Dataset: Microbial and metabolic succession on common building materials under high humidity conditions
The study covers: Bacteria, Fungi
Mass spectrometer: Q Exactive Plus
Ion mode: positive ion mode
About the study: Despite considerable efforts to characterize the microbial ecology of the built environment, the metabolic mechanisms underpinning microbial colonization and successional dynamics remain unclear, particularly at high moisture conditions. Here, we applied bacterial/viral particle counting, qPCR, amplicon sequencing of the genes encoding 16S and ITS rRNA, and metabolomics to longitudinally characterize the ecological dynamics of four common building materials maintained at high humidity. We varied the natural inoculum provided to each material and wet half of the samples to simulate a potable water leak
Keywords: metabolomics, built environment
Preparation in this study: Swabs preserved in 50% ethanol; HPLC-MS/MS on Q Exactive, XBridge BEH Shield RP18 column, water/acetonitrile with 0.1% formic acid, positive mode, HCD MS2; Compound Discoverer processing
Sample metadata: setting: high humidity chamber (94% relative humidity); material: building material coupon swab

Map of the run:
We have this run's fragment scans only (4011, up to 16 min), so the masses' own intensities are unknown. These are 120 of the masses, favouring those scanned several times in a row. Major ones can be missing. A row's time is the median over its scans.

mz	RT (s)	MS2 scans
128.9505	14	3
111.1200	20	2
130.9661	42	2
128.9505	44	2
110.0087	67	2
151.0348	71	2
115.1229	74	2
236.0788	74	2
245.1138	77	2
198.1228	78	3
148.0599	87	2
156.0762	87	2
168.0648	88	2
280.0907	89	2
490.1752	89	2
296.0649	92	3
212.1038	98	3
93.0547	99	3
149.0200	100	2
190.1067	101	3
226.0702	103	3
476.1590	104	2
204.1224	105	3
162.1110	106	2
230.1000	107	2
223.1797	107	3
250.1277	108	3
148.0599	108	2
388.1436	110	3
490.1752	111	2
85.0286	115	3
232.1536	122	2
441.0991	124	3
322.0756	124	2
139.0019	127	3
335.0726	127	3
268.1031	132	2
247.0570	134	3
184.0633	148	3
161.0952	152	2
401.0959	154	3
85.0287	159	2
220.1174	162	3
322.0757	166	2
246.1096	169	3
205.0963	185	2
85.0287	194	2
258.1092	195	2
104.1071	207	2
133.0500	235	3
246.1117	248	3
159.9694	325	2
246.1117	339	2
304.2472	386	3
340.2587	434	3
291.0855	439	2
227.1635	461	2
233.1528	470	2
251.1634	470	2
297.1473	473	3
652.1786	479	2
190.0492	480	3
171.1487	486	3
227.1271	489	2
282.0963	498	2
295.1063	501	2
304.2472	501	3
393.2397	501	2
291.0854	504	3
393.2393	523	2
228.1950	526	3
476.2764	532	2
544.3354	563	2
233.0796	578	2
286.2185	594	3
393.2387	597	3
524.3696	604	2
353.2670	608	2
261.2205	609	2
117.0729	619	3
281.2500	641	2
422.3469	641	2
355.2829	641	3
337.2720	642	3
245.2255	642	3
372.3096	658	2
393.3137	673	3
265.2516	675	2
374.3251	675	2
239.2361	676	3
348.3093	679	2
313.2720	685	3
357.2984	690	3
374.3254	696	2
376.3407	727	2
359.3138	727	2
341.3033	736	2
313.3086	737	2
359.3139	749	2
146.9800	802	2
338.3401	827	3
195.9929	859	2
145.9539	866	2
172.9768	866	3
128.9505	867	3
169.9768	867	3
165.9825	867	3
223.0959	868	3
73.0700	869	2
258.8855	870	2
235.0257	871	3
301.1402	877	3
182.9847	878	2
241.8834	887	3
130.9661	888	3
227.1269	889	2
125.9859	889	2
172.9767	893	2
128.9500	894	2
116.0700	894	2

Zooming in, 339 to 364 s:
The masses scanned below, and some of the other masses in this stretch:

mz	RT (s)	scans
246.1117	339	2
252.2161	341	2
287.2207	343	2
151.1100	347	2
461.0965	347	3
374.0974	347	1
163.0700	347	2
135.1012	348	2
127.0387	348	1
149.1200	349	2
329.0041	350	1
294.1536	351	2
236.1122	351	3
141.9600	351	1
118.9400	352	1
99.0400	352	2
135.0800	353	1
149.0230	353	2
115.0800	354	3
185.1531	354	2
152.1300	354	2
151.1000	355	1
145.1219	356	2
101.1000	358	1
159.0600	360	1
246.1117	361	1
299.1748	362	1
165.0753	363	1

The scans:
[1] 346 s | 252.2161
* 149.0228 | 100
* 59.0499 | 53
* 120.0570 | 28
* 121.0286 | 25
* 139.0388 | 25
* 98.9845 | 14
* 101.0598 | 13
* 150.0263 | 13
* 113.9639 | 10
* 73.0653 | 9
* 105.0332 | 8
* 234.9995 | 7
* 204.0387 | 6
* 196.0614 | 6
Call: Best ion formula, uncertain: C12H30NO4+. This spectrum alone may not be enough to confirm it. Much of the strong signal is not assigned to this ion.

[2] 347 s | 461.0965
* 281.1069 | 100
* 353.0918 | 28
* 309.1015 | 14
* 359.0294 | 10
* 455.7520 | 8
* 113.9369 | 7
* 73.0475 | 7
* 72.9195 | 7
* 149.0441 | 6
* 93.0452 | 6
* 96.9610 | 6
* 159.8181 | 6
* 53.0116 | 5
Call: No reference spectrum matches. Ranked ion formulas (unconfirmed): C24H17N2O8+, score 0.16. Low-mass fragments fit 93.0452 C5H5N2+.

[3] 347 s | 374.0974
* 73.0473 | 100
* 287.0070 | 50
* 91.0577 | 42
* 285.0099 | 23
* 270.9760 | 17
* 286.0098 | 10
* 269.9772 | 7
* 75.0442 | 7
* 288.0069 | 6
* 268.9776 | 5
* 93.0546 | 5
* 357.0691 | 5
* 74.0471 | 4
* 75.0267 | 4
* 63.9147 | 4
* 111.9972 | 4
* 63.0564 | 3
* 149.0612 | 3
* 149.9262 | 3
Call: Reads as metal adduct ion. (p = 0.53)

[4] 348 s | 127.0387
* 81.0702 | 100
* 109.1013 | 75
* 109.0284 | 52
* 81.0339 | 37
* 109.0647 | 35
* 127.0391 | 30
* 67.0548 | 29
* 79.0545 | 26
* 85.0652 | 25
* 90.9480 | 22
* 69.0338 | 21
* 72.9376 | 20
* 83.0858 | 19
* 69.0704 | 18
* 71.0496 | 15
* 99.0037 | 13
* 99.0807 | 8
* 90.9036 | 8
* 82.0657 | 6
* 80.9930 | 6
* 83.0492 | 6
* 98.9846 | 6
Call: The ion is C6H7O3+. Much of the strong signal is not assigned to this ion.

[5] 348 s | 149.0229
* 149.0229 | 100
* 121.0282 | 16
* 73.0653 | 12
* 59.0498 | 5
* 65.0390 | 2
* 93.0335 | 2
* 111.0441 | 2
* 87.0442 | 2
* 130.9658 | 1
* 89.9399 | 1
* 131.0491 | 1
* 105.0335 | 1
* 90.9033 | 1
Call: The ion is C8H5O3+. Possibly formed in the source.

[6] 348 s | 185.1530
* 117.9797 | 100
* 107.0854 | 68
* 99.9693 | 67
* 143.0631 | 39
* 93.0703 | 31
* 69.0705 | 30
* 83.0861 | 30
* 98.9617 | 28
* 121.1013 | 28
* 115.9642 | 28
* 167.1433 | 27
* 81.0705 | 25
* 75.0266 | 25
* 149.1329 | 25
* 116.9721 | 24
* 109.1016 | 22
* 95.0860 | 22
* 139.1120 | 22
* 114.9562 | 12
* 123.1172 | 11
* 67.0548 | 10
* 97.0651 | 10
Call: Ion C11H21O2+, likely [M+H]+ of C11H20O2; structure open. (p = 0.96).
Peaks:
  167.1433: C11H19O+ (H2O lost)
  149.1329: C11H17+ (2 H2O lost)
  139.1120: C9H15O+ (C2H6O lost)
  123.1172: C9H15+ (C2H6O2 lost)
  121.1013: C9H13+
  109.1016: C8H13+ (C3H8O2 lost)
  107.0854: C8H11+
  97.0651: C6H9O+ (C5H12O lost)
  95.0860: C7H11+ (C4H10O2 lost)
  93.0703: C7H9+
  83.0861: C6H11+
  81.0705: C6H9+
  69.0705: C5H9+
  67.0548: C5H7+

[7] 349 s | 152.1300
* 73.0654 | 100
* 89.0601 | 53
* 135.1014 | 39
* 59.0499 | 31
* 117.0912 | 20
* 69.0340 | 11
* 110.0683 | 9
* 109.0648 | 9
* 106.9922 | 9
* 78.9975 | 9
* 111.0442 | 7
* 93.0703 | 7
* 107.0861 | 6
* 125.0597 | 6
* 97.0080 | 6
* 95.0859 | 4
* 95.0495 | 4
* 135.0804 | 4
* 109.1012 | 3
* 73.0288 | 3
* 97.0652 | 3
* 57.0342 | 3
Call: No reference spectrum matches. No confident formula. Low-mass fragments fit 107.0861 C8H11+, 93.0703 C7H9+.

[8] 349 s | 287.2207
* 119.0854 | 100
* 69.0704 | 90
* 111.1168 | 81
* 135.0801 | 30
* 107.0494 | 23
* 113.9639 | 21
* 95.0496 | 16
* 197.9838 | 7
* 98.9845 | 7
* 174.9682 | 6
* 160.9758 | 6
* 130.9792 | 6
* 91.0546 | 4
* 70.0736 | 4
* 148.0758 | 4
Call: Likely 2,2,4-Trimethyl-1,3-pentadienol diisobutyrate, CC(C)C(=O)OCC(C)(C)C(OC(=O)C(C)C)C(C)C (C16H30O4, [M+H]+). (p = 0.79).
Peaks:
  135.0801: C9H11O+
  119.0854: C9H11+
  111.1168: C8H15+
  107.0494: C7H7O+
  95.0496: C6H7O+
  91.0546: C7H7+
  69.0704: C5H9+
Structure candidates for C16H30O4 [M+H]+, most likely first:
  2,2,4-Trimethyl-1,3-pentadienol diisobutyrate, CC(C)C(=O)OCC(C)(C)C(OC(=O)C(C)C)C(C)C, p=0.79
  other, p=0.21

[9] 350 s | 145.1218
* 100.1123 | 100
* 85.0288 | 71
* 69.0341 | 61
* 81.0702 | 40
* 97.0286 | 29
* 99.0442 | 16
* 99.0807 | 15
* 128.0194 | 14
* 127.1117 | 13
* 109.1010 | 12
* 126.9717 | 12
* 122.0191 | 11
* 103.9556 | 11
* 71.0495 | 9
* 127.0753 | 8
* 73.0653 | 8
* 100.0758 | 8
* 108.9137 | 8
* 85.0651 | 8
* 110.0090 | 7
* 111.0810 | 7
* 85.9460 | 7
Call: Ion C8H17O2+, likely [M+H]+ of C8H16O2; structure open. Much of the strong signal is not assigned to this ion.

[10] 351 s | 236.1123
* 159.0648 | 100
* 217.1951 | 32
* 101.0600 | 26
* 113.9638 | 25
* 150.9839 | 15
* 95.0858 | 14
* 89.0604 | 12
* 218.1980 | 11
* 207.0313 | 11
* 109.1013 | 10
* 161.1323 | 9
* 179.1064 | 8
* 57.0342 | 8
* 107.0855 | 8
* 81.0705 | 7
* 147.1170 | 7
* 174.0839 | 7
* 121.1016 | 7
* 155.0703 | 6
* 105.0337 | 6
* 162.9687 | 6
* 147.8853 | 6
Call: [M+NH4]+ of C9H14O6; best candidate, uncertain: triacetin, CC(=O)OCC(COC(C)=O)OC(C)=O. (p = 0.51).
Peaks:
  159.0648: C7H11O4+ (C2H7NO2 lost)
  155.0703: C8H11O3+
  109.1013: C8H13+
  107.0855: C8H11+
  105.0337: C7H5O+
  101.0600: C5H9O2+
  95.0858: C7H11+
  89.0604: C4H9O2+
  81.0705: C6H9+
  57.0342: C3H5O+
Structure candidates for C9H14O6 [M+NH4]+, most likely first:
  triacetin, CC(=O)OCC(COC(C)=O)OC(C)=O, p=0.51
  1,1-diacetyloxypropan-2-yl acetate, CC(=O)OC(C)C(OC(C)=O)OC(C)=O, p=0.15
  other, p=0.34

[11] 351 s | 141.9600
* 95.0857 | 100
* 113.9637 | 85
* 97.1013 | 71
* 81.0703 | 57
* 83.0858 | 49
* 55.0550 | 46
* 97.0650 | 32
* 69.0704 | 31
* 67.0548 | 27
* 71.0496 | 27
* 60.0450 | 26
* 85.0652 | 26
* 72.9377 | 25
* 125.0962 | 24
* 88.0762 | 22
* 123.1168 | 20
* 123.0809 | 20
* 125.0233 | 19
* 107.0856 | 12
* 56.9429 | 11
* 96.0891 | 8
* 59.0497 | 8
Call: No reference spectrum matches. No confident formula.

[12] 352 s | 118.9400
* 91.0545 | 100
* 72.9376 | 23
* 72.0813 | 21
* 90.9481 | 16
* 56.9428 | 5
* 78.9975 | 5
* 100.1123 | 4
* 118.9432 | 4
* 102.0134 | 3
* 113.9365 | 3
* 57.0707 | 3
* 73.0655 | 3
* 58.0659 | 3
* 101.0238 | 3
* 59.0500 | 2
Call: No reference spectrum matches. No confident formula.

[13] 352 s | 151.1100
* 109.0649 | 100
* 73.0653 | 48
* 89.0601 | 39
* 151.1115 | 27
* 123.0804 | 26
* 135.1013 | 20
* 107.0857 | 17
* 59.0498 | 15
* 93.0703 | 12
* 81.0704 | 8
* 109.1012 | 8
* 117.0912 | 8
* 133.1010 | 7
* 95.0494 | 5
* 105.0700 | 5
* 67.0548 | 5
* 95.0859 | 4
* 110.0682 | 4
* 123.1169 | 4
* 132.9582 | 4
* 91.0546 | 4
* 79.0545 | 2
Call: Ion C10H15O+, likely [M+H]+ of C10H14O; structure open. (p = 0.79).
Peaks:
  151.1115: precursor
  133.1010: C10H13+ (H2O lost)
  123.0804: C8H11O+ (C2H4 lost)
  109.1012: C8H13+ (C2H2O lost)
  109.0649: C7H9O+ (C3H6 lost)
  107.0857: C8H11+ (C2H4O lost)
  105.0700: C8H9+ (C2H6O lost)
  95.0859: C7H11+ (C3H4O lost)
  95.0494: C6H7O+ (C4H8 lost)
  93.0703: C7H9+ (C3H6O lost)
  81.0704: C6H9+ (C4H6O lost)
  73.0653: C4H9O+ (C6H6 lost)
  67.0548: C5H7+ (C5H8O lost)
  59.0498: C3H7O+ (C7H8 lost)
Structure candidates for C10H14O [M+H]+, most likely first:
  2-Methyl-5-(prop-1-en-2-yl)cyclohex-3-enone, C=C(C)C1C=CC(C)C(=O)C1, p=0.43
  1s-(-)-Verbenone, CC1=CC(=O)C2CC1C2(C)C, p=0.09
  Carvone, C=C(C)C1CC=C(C)C(=O)C1, p=0.04
  other, p=0.44

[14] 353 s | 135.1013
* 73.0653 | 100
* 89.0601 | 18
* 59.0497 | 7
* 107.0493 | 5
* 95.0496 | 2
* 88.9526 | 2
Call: Likely 2-(2-Ethoxyethoxy)ethanol, CCOCCOCCO (C6H14O3, [M+H]+). (p = 0.80). Likely class: Organooxygen compounds.
Peaks:
  89.0601: C4H9O2+ (C2H6O lost)
  73.0653: C4H9O+ (piece *CCOCC)
  59.0497: C3H7O+ (C3H8O2 lost)
Structure candidates for C6H14O3 [M+H]+, most likely first:
  2-(2-Ethoxyethoxy)ethanol, CCOCCOCCO, p=0.80
  other, p=0.20

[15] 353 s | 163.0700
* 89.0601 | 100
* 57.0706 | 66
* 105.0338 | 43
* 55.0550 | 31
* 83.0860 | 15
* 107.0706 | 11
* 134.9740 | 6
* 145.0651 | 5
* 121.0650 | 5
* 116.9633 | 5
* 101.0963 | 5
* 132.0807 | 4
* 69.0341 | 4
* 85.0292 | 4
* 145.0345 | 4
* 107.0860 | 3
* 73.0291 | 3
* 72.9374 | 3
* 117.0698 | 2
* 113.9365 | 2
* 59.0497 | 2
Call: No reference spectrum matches. No confident formula. Low-mass fragments fit 107.0706 C4H11O3+, 89.0601 C4H9O2+. Often a marker: 89.0601 (polyethylene glycol unit); isomers are possible.

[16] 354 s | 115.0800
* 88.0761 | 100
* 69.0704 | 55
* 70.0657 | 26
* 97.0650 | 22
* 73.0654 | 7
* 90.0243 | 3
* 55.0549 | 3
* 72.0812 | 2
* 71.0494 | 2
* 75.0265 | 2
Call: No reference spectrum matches. No confident formula.

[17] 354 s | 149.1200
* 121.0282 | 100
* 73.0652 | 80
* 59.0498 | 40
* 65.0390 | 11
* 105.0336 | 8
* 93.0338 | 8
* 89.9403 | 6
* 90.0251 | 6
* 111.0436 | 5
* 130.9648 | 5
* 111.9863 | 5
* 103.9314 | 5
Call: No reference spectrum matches. No confident formula.

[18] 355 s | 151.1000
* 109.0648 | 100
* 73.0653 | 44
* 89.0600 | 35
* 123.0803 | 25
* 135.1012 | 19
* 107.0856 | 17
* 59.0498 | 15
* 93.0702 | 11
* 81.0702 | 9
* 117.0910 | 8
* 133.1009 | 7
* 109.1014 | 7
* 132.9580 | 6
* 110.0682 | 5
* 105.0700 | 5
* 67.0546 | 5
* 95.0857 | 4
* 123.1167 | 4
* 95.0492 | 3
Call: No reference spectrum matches. No confident formula. Low-mass fragments fit 109.1014 C8H13+, 109.0648 C7H9O+, 107.0856 C8H11+, 93.0702 C7H9+, 81.0702 C6H9+.

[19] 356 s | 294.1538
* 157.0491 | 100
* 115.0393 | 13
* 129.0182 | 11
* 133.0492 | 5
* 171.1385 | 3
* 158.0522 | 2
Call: Likely Triethyl citrate, CCOC(=O)CC(O)(CC(=O)OCC)C(=O)OCC (C12H20O7, [M+NH4]+). (p = 0.88).
Peaks:
  157.0491: C7H9O4+
  133.0492: C5H9O4+
  129.0182: C5H5O4+
  115.0393: C5H7O3+
Structure candidates for C12H20O7 [M+NH4]+, most likely first:
  Triethyl citrate, CCOC(=O)CC(O)(CC(=O)OCC)C(=O)OCC, p=0.88
  other, p=0.12

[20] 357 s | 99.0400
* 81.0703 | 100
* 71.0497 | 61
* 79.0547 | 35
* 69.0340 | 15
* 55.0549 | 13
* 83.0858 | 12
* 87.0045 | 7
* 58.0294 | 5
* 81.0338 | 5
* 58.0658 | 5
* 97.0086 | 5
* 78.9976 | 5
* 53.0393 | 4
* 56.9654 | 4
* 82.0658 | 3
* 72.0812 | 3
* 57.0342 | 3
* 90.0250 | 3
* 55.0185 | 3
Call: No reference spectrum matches. No confident formula.

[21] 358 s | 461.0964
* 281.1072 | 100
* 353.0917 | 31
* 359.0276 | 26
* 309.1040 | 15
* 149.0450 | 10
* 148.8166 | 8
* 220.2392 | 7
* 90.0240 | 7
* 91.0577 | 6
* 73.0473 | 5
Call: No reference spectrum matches. Ranked ion formulas (unconfirmed): C16H21N4O10S+, score 0.38.

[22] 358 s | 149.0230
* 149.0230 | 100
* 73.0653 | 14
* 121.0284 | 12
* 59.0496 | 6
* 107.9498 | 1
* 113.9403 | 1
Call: Best ion formula, uncertain: C8H5O3+.

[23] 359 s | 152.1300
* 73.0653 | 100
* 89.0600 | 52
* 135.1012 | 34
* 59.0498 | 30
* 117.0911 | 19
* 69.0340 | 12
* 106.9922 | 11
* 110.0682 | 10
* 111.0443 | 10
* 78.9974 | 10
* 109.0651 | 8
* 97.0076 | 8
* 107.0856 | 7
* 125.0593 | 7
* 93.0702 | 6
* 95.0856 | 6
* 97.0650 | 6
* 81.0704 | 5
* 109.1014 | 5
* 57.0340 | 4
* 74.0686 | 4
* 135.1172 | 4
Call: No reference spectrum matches. No confident formula. Low-mass fragments fit 109.1014 C8H13+, 107.0856 C8H11+, 95.0856 C7H11+, 93.0702 C7H9+, 81.0704 C6H9+.

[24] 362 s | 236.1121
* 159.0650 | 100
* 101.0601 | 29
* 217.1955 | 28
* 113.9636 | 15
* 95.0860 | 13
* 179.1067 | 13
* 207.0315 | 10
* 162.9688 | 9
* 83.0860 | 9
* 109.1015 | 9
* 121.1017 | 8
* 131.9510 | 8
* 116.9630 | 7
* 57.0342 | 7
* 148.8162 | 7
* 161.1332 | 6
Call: [M+NH4]+ of C9H14O6; best candidate, uncertain: triacetin, CC(=O)OCC(COC(C)=O)OC(C)=O. (p = 0.52).
Peaks:
  159.0650: C7H11O4+ (C2H7NO2 lost)
  109.1015: C8H13+
  101.0601: C5H9O2+
  95.0860: C7H11+
  83.0860: C6H11+
  57.0342: C3H5O+
Structure candidates for C9H14O6 [M+NH4]+, most likely first:
  triacetin, CC(=O)OCC(COC(C)=O)OC(C)=O, p=0.52
  1,1-diacetyloxypropan-2-yl acetate, CC(=O)OC(C)C(OC(C)=O)OC(C)=O, p=0.15
  other, p=0.33

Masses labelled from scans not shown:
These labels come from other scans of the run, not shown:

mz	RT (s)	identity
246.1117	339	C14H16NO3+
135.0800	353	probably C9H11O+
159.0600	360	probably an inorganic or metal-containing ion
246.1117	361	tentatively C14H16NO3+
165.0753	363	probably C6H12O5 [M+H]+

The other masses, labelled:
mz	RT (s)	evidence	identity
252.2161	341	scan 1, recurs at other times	tentatively C12H30NO4+ (the spectrum may be mixed) (perhaps background, or a peak's tail)
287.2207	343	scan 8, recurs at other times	likely 2,2,4-Trimethyl-1,3-pentadienol diisobutyrate, C16H30O4 [M+H]+, usually a lab contaminant (perhaps background, or a peak's tail)
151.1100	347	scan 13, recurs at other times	probably C10H14O [M+H]+ (perhaps background, or a peak's tail)
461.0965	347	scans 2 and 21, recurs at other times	unlabelled (perhaps background, or a peak's tail)
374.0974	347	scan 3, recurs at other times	probably a metal adduct ion (perhaps background, or a peak's tail)
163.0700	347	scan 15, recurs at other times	unlabelled (perhaps background, or a peak's tail)
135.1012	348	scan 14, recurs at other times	likely 2-(2-Ethoxyethoxy)ethanol, C6H14O3 [M+H]+, usually a lab contaminant (perhaps background, or a peak's tail)
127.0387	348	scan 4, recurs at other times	probably C6H7O3+ (the spectrum may be mixed) (perhaps background, or a peak's tail)
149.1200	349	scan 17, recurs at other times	unlabelled (perhaps background, or a peak's tail)
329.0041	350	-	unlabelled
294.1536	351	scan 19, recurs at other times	likely Triethyl citrate, C12H20O7 [M+NH4]+, usually a lab contaminant (perhaps background, or a peak's tail)
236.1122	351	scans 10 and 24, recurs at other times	tentatively triacetin, C9H14O6 [M+NH4]+ (perhaps background, or a peak's tail)
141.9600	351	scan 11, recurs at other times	unlabelled (perhaps background, or a peak's tail)
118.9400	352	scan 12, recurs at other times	unlabelled (perhaps background, or a peak's tail)
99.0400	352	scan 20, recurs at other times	unlabelled (perhaps background, or a peak's tail)
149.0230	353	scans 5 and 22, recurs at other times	probably C8H5O3+ (perhaps background, or a peak's tail)
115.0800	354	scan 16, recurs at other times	unlabelled (perhaps background, or a peak's tail)
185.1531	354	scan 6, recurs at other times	probably C11H20O2 [M+H]+ (perhaps background, or a peak's tail)
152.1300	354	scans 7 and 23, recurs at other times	unlabelled (perhaps background, or a peak's tail)
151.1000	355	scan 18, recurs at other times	unlabelled (perhaps background, or a peak's tail)
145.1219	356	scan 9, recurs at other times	probably C8H16O2 [M+H]+ (the spectrum may be mixed) (perhaps background, or a peak's tail)
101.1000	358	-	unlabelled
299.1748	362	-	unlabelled